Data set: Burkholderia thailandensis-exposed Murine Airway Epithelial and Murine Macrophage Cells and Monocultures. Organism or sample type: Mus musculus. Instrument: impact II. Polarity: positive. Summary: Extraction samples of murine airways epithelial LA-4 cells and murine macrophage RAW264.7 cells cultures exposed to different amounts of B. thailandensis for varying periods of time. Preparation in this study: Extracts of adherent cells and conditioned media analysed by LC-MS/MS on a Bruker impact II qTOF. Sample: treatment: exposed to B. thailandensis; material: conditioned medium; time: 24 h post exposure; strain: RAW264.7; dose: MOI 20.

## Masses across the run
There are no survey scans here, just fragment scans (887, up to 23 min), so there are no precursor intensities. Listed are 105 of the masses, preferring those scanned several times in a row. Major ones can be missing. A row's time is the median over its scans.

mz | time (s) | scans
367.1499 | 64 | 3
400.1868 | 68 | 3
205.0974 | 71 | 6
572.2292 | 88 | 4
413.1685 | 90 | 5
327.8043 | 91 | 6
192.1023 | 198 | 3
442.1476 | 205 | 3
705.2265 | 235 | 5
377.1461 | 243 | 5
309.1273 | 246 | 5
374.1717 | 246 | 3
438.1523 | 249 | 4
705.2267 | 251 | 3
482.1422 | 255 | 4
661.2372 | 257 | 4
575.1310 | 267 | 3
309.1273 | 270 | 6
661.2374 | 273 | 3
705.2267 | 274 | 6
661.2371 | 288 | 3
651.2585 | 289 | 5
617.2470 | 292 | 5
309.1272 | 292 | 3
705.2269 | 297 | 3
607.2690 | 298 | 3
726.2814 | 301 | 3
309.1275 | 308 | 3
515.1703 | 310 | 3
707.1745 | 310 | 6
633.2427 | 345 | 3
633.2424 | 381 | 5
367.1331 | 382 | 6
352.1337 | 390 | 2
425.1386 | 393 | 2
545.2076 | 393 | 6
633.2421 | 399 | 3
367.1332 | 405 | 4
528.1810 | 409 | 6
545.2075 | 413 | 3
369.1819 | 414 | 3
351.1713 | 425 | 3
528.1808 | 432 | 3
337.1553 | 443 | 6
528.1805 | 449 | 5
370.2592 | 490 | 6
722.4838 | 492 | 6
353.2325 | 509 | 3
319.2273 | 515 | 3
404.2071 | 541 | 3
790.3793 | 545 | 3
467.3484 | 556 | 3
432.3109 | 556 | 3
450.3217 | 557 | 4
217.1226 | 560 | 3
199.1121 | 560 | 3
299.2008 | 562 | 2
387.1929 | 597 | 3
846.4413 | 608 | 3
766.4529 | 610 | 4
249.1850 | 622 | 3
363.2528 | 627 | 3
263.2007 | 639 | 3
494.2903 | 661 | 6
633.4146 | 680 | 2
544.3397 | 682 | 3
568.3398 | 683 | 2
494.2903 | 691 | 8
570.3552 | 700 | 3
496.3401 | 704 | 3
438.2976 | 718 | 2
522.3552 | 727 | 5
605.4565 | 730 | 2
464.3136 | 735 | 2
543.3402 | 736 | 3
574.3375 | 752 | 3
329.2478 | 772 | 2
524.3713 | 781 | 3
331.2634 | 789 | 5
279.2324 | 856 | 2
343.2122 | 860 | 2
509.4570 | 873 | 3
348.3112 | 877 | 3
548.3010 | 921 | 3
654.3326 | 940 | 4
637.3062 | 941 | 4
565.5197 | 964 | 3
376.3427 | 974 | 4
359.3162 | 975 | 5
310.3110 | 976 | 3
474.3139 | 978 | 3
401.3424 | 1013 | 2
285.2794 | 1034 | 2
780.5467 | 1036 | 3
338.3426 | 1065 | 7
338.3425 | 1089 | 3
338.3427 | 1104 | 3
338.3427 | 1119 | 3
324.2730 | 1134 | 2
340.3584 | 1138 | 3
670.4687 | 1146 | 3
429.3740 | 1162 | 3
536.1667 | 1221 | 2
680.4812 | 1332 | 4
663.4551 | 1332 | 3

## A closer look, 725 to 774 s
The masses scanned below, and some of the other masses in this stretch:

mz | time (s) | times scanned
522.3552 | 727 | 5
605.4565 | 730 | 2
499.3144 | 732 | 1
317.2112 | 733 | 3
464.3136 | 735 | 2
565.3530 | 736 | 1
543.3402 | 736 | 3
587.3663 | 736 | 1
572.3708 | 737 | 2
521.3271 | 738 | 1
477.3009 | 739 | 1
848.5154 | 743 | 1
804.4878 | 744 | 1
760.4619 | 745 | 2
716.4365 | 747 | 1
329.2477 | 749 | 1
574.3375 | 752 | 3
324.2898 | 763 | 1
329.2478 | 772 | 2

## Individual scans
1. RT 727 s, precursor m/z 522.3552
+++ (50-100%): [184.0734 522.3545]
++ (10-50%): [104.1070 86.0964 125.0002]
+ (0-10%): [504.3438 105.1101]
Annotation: Lipid: LPC 18:1 (C26H52NO7P, [M+H]+). The chain is known only by its carbons and double bonds.
Assigned peaks:
- 86.0964 = C5H12N+
- 104.1070 = C5H14NO+
- 125.0002 = C2H6O4P+
- 184.0734 = C5H15NO4P+
- 522.3545 = precursor

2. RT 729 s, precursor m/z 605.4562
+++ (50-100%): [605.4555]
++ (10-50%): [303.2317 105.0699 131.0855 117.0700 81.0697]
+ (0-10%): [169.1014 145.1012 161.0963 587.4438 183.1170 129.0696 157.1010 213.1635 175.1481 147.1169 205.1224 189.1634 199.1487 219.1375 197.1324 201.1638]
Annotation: The ion is C40H61O4+.
Assigned peaks:
- 81.0697 = C6H9+
- 105.0699 = C8H9+
- 117.0700 = C9H9+
- 129.0696 = C10H9+
- 131.0855 = C10H11+
- 145.1012 = C11H13+
- 147.1169 = C11H15+
- 157.1010 = C12H13+
- 161.0963 = C11H13O+
- 169.1014 = C13H13+
- 175.1481 = C13H19+
- 183.1170 = C14H15+
- 189.1634 = C14H21+
- 197.1324 = C15H17+
- 199.1487 = C15H19+
- 201.1638 = C15H21+
- 205.1224 = C13H17O2+
- 213.1635 = C16H21+
- 219.1375 = C14H19O2+
- 303.2317 = C20H31O2+
- 605.4555 = precursor

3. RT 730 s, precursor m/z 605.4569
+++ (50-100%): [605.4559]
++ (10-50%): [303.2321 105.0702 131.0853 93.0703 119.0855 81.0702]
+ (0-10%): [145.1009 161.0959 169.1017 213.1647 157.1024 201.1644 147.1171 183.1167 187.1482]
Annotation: The ion is C40H61O4+.
Assigned peaks:
- 81.0702 = C6H9+
- 93.0703 = C7H9+
- 105.0702 = C8H9+
- 119.0855 = C9H11+
- 131.0853 = C10H11+
- 145.1009 = C11H13+
- 147.1171 = C11H15+
- 161.0959 = C11H13O+
- 169.1017 = C13H13+
- 183.1167 = C14H15+
- 187.1482 = C14H19+
- 201.1644 = C15H21+
- 213.1647 = C16H21+
- 303.2321 = C20H31O2+
- 605.4559 = precursor

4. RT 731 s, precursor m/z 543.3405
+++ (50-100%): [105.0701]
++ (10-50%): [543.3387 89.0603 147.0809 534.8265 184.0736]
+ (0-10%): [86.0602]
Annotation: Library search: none. No formula scored well. By mass alone: 105.0701 C8H9+, 89.0603 C4H9O2+.

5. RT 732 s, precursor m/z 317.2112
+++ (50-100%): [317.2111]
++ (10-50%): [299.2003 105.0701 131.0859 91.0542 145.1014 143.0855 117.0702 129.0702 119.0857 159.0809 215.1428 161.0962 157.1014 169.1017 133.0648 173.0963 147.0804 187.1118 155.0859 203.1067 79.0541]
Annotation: Level 3: C20H28O3 | [M+H]+ | CCCCC=CC=CC1=C(C=CCCCCC(=O)O)CCC1=O or isomer.
Assigned peaks:
- 79.0541 = C6H7+
- 91.0542 = C7H7+
- 105.0701 = C8H9+
- 117.0702 = C9H9+
- 119.0857 = C9H11+
- 129.0702 = C10H9+
- 131.0859 = C10H11+
- 133.0648 = C9H9O+
- 143.0855 = C11H11+
- 145.1014 = C11H13+
- 147.0804 = C10H11O+
- 155.0859 = C12H11+
- 157.1014 = C12H13+
- 159.0809 = C11H11O+
- 161.0962 = C11H13O+
- 169.1017 = C13H13+
- 173.0963 = C12H13O+
- 187.1118 = C13H15O+
- 203.1067 = C13H15O2+
- 215.1428 = C15H19O+
- 299.2003 = C20H27O2+ (loss of H2O)
- 317.2111 = precursor

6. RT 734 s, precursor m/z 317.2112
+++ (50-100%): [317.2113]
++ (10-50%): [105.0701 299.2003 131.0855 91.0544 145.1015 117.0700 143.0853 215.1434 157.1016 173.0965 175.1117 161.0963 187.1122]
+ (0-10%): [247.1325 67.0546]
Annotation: The ion is C20H29O3+.
Assigned peaks:
- 67.0546 = C5H7+
- 91.0544 = C7H7+
- 105.0701 = C8H9+
- 117.0700 = C9H9+
- 131.0855 = C10H11+
- 143.0853 = C11H11+
- 145.1015 = C11H13+
- 157.1016 = C12H13+
- 161.0963 = C11H13O+
- 173.0965 = C12H13O+
- 175.1117 = C12H15O+
- 187.1122 = C13H15O+
- 215.1434 = C15H19O+
- 247.1325 = C15H19O3+ (loss of C5H10)
- 299.2003 = C20H27O2+ (loss of H2O)
- 317.2113 = precursor

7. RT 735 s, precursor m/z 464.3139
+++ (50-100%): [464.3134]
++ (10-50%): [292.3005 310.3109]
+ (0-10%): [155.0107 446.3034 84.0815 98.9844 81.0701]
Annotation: C23H46NO6P, seen as [M+H]+: LPE O-18:2. Double-bond position and branching are not determined. (ether lysophosphatidylethanolamine).
Assigned peaks:
- 81.0701 = C6H9+
- 84.0815 = C5H10N+
- 98.9844 = H4O4P+
- 155.0107 = C3H8O5P+
- 292.3005 = C20H38N+
- 310.3109 = C20H40NO+
- 464.3134 = precursor

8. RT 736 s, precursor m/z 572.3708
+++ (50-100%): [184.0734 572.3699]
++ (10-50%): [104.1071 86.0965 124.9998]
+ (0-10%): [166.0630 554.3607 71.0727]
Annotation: Level 3: LPC 22:4 | C30H54NO7P | [M+H]+. The chain is known only by its carbons and double bonds.
Assigned peaks:
- 86.0965 = C5H12N+
- 104.1071 = C5H14NO+
- 124.9998 = C2H6O4P+
- 184.0734 = C5H15NO4P+
- 572.3699 = precursor

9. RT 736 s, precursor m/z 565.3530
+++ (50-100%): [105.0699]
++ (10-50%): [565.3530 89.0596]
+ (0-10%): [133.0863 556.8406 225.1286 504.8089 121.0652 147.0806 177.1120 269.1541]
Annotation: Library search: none. Ranked ion formulas (unconfirmed): C35H49O6+, score 0.83. Assuming C35H49O6+: assigned product ions: 225.1286 C16H17O+, 121.0652 C8H9O+, 105.0699 C8H9+.

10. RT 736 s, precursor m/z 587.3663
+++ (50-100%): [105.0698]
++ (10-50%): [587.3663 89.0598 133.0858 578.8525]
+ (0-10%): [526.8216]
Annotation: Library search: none. Ranked ion formulas (unconfirmed): C31H52N2NaO7+, score 0.19. By mass alone: 105.0698 C8H9+, 89.0598 C4H9O2+.

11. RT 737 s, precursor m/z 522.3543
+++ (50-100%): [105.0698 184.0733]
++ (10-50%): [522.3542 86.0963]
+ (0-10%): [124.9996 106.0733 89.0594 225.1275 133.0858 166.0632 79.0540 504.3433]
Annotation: The ion is C26H53NO7P+. Class: Glycerophospholipids.
Assigned peaks:
- 86.0963 = C5H12N+
- 105.0698 = C8H9+
- 124.9996 = C2H6O4P+
- 184.0733 = C5H15NO4P+
- 225.1275 = C16H17O+
- 522.3542 = precursor

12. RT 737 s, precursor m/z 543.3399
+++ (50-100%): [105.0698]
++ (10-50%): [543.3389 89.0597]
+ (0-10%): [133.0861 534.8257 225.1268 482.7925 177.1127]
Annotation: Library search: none. Ranked ion formulas (unconfirmed): C25H51O12+, score 0.10. By mass alone: 133.0861 C6H13O3+, 105.0698 C8H9+, 89.0597 C4H9O2+.

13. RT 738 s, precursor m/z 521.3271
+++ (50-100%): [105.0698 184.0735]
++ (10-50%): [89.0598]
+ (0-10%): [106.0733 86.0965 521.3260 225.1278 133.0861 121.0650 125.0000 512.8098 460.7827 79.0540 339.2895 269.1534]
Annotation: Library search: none. No formula scored well. By mass alone: 133.0861 C6H13O3+, 105.0698 C8H9+, 89.0598 C4H9O2+, 86.0965 C5H12N+.

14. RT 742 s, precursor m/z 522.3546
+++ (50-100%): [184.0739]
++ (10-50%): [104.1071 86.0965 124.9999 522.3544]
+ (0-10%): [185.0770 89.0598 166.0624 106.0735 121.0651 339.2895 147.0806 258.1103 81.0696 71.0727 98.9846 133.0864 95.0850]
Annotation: Level 3: LPC 18:1 | C26H52NO7P | [M+H]+.
Assigned peaks:
- 86.0965 = C5H12N+
- 104.1071 = C5H14NO+
- 124.9999 = C2H6O4P+
- 166.0624 = C5H13NO3P+
- 184.0739 = C5H15NO4P+
- 522.3544 = precursor

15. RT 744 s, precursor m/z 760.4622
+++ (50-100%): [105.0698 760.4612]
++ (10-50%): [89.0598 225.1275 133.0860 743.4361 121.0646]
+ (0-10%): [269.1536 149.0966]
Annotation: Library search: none. No formula scored well. Mass differences fit NH3 to 743.4361. By mass alone: 133.0860 C6H13O3+, 105.0698 C8H9+, 89.0598 C4H9O2+.

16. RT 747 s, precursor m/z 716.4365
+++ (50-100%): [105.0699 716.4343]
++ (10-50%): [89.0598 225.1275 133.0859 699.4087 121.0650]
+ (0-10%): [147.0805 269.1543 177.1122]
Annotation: Ion formula probably C40H62NO10+.
Assigned peaks:
- 105.0699 = C8H9+
- 121.0650 = C8H9O+
- 147.0805 = C10H11O+
- 225.1275 = C16H17O+
- 269.1543 = C18H21O2+
- 699.4087 = C40H59O10+ (loss of NH3)
- 716.4343 = precursor

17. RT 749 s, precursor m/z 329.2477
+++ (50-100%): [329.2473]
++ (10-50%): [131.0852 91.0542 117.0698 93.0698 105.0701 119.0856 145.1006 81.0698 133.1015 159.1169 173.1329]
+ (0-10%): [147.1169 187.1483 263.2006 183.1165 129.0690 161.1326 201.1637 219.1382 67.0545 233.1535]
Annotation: Probably FA 22:5;O, C22H34O3, as [M+H-H2O]+.
Assigned peaks:
- 67.0545 = C5H7+
- 81.0698 = C6H9+
- 91.0542 = C7H7+
- 93.0698 = C7H9+
- 105.0701 = C8H9+
- 117.0698 = C9H9+
- 119.0856 = C9H11+
- 131.0852 = C10H11+
- 133.1015 = C10H13+
- 145.1006 = C11H13+
- 147.1169 = C11H15+
- 159.1169 = C12H15+
- 161.1326 = C12H17+
- 173.1329 = C13H17+
- 183.1165 = C14H15+
- 187.1483 = C14H19+
- 201.1637 = C15H21+
- 219.1382 = C14H19O2+
- 233.1535 = C15H21O2+ (loss of C7H12)
- 263.2006 = C17H27O2+ (loss of C5H6)
- 329.2473 = precursor

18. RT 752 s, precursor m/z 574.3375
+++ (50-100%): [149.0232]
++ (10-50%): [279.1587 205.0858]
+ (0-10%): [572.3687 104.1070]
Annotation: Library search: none. Ranked ion formulas (unconfirmed): C32H48NO8+, score 0.77. Assuming C32H48NO8+: assigned product ions: 279.1587 C16H23O4+, 205.0858 C12H13O3+, 149.0232 C8H5O3+.

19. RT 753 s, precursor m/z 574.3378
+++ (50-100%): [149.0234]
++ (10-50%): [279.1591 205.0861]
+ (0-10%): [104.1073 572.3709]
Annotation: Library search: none. Ranked ion formulas (unconfirmed): C32H48NO8+, score 0.80. Assuming C32H48NO8+: fragments: 279.1591 C16H23O4+, 205.0861 C12H13O3+, 149.0234 C8H5O3+.

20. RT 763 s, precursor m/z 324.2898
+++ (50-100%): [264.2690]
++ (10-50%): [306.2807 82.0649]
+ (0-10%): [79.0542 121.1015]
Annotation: Probably Cer 20:1;O2, C20H39NO3, as [M+H-H2O]+.
Assigned peaks:
- 79.0542 = C6H7+
- 82.0649 = C5H8N+
- 264.2690 = C18H34N+ (loss of C2H4O2)
- 306.2807 = C20H36NO+ (loss of H2O)

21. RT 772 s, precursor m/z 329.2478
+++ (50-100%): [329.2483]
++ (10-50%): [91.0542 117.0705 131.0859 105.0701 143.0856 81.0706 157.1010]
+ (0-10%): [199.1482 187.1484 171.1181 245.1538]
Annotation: The ion is C22H33O2+.
Assigned peaks:
- 81.0706 = C6H9+
- 91.0542 = C7H7+
- 105.0701 = C8H9+
- 117.0705 = C9H9+
- 131.0859 = C10H11+
- 143.0856 = C11H11+
- 157.1010 = C12H13+
- 171.1181 = C13H15+
- 187.1484 = C14H19+
- 199.1482 = C15H19+
- 245.1538 = C16H21O2+ (loss of C6H12)
- 329.2483 = precursor

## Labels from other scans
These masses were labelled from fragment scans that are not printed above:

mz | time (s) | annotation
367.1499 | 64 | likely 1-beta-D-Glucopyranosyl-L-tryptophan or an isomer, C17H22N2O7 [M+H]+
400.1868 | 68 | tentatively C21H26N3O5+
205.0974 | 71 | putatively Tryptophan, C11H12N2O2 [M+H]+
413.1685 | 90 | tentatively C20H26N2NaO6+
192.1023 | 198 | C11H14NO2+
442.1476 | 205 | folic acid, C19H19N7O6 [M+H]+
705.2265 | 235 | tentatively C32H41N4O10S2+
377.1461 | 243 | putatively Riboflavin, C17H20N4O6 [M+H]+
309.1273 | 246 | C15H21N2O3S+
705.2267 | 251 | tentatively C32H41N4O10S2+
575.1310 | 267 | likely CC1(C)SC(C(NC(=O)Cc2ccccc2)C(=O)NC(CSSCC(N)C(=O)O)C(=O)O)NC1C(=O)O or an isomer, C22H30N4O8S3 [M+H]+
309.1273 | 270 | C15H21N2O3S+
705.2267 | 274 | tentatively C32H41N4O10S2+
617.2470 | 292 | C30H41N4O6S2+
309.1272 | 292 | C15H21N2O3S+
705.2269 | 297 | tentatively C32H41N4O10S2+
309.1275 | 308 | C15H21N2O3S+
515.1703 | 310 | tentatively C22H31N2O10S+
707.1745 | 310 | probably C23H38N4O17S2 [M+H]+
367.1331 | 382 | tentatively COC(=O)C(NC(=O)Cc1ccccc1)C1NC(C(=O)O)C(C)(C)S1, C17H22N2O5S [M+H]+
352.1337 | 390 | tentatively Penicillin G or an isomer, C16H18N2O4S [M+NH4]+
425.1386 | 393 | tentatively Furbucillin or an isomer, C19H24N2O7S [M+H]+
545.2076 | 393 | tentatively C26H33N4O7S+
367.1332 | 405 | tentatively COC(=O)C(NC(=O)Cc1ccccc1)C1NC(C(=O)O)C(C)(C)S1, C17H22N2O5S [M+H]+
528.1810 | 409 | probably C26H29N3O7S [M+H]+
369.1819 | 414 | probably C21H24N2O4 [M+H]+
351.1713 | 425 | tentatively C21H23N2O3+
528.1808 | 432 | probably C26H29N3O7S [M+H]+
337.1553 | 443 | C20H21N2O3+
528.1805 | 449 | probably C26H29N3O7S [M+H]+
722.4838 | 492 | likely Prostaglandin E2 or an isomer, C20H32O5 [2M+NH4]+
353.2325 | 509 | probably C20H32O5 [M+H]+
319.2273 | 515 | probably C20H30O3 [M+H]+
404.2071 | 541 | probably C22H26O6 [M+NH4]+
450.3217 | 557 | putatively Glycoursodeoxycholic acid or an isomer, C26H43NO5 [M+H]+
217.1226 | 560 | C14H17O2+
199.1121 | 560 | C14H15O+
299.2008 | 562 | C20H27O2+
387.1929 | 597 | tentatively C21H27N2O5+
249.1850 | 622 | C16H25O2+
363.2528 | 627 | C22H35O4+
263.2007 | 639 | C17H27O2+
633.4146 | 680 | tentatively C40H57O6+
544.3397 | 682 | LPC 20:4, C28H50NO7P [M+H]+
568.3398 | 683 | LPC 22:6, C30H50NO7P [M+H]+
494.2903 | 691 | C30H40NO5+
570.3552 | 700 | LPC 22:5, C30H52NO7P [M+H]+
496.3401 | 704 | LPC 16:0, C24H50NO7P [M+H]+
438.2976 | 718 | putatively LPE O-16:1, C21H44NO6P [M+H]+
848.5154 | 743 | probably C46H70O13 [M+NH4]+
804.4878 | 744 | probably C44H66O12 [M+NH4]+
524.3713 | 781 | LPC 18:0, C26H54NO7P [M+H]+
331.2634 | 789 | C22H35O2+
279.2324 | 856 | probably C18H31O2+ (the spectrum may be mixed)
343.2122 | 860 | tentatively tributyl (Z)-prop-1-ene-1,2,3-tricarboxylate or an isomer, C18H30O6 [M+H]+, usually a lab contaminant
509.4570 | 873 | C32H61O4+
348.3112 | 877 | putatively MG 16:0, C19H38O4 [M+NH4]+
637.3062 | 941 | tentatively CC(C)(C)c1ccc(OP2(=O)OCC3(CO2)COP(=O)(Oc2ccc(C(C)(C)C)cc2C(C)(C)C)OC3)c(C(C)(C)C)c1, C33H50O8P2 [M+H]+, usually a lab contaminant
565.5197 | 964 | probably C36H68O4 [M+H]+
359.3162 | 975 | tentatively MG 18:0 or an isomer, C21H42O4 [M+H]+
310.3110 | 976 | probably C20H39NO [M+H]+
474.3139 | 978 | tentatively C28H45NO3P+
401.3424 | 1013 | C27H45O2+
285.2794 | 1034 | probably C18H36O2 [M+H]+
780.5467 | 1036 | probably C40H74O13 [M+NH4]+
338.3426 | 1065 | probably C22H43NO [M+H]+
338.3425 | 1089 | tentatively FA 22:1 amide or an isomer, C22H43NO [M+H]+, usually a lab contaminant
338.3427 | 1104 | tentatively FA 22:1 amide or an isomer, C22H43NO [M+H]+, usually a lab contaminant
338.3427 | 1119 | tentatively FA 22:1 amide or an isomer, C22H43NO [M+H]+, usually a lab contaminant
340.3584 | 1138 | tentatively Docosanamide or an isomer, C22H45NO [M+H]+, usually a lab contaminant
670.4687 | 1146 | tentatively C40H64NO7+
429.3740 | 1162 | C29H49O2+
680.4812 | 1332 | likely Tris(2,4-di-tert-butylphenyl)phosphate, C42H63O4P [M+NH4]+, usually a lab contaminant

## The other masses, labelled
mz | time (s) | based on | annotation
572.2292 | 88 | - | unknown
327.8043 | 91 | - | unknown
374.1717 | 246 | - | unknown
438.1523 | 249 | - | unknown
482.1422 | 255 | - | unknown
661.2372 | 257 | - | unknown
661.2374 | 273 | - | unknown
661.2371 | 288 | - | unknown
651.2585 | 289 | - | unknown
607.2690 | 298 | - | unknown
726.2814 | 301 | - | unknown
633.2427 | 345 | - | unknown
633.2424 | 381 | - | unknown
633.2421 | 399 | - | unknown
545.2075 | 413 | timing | probably [M+NH4]+ of the molecule that gives 528.1810 (C26H29N3O7S)
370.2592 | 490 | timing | probably [M+NH4]+ of the molecule that gives 722.4838 (likely Prostaglandin E2 or an isomer)
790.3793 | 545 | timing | probably [2M+NH4]+ of the molecule that gives 404.2071 (C22H26O6)
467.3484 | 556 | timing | probably [M+NH4]+ of the molecule that gives 450.3217 (putatively Glycoursodeoxycholic acid or an isomer)
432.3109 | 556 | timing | probably [M+H-H2O]+ of the molecule that gives 450.3217 (putatively Glycoursodeoxycholic acid or an isomer)
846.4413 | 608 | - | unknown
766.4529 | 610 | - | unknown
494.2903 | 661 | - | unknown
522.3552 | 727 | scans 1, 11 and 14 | LPC 18:1, C26H52NO7P [M+H]+
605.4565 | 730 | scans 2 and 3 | C40H61O4+
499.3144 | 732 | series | probably an ethoxylated polymer, one of a series 44.026 Da apart in neutral mass
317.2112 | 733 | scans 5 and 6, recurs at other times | tentatively CCCCC=CC=CC1=C(C=CCCCCC(=O)O)CCC1=O or an isomer, C20H28O3 [M+H]+ (perhaps background, or a peak's tail)
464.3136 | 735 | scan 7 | putatively LPE O-18:2, C23H46NO6P [M+H]+
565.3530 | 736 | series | probably an ethoxylated polymer, one of a series 44.026 Da apart in neutral mass
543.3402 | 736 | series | probably an ethoxylated polymer, one of a series 44.026 Da apart in neutral mass
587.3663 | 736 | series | probably an ethoxylated polymer, one of a series 44.026 Da apart in neutral mass
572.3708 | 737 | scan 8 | LPC 22:4, C30H54NO7P [M+H]+
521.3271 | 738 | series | probably an ethoxylated polymer, one of a series 44.026 Da apart in neutral mass
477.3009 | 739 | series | probably an ethoxylated polymer, one of a series 44.026 Da apart in neutral mass
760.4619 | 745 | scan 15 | unknown
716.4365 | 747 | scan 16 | tentatively C40H62NO10+
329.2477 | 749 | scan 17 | likely FA 22:5;O, C22H34O3 [M+H-H2O]+
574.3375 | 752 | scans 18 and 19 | unknown
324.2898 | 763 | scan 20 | likely Cer 20:1;O2, C20H39NO3 [M+H-H2O]+
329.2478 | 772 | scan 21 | C22H33O2+
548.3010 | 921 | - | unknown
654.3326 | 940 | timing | probably [M+NH4]+ of the molecule that gives 637.3062 (C33H50O8P2), usually a lab contaminant
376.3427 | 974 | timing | probably [M+NH4]+ of the molecule that gives 359.3162 (tentatively MG 18:0 or an isomer)
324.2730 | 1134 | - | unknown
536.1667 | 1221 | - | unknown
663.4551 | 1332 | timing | probably [M+H]+ of the molecule that gives 680.4812 (likely Tris(2,4-di-tert-butylphenyl)phosphate), usually a lab contaminant

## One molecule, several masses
- At 409 s, 2 masses probably come from one molecule, C26H29N3O7S: 528.1810 [M+H]+ and 545.2075 [M+NH4]+.
- At 492 s, 2 masses probably come from one molecule, likely Prostaglandin E2 or an isomer (C20H32O5): 722.4838 [2M+NH4]+ and 370.2592 [M+NH4]+.
- At 541 s, 2 masses probably come from one molecule, C22H26O6: 404.2071 [M+NH4]+ and 790.3793 [2M+NH4]+.
- At 557 s, 3 masses probably come from one molecule, putatively Glycoursodeoxycholic acid or an isomer (C26H43NO5): 450.3217 [M+H]+, 467.3484 [M+NH4]+ and 432.3109 [M+H-H2O]+.
- At 941 s, 2 masses probably come from one molecule, tentatively CC(C)(C)c1ccc(OP2(=O)OCC3(CO2)COP(=O)(Oc2ccc(C(C)(C)C)cc2C(C)(C)C)OC3)c(C(C)(C)C)c1 (C33H50O8P2), usually a lab contaminant: 637.3062 [M+H]+ and 654.3326 [M+NH4]+.
- At 975 s, 2 masses probably come from one molecule, tentatively MG 18:0 or an isomer (C21H42O4): 359.3162 [M+H]+ and 376.3427 [M+NH4]+.
- At 1332 s, 2 masses probably come from one molecule, likely Tris(2,4-di-tert-butylphenyl)phosphate (C42H63O4P), usually a lab contaminant: 680.4812 [M+NH4]+ and 663.4551 [M+H]+.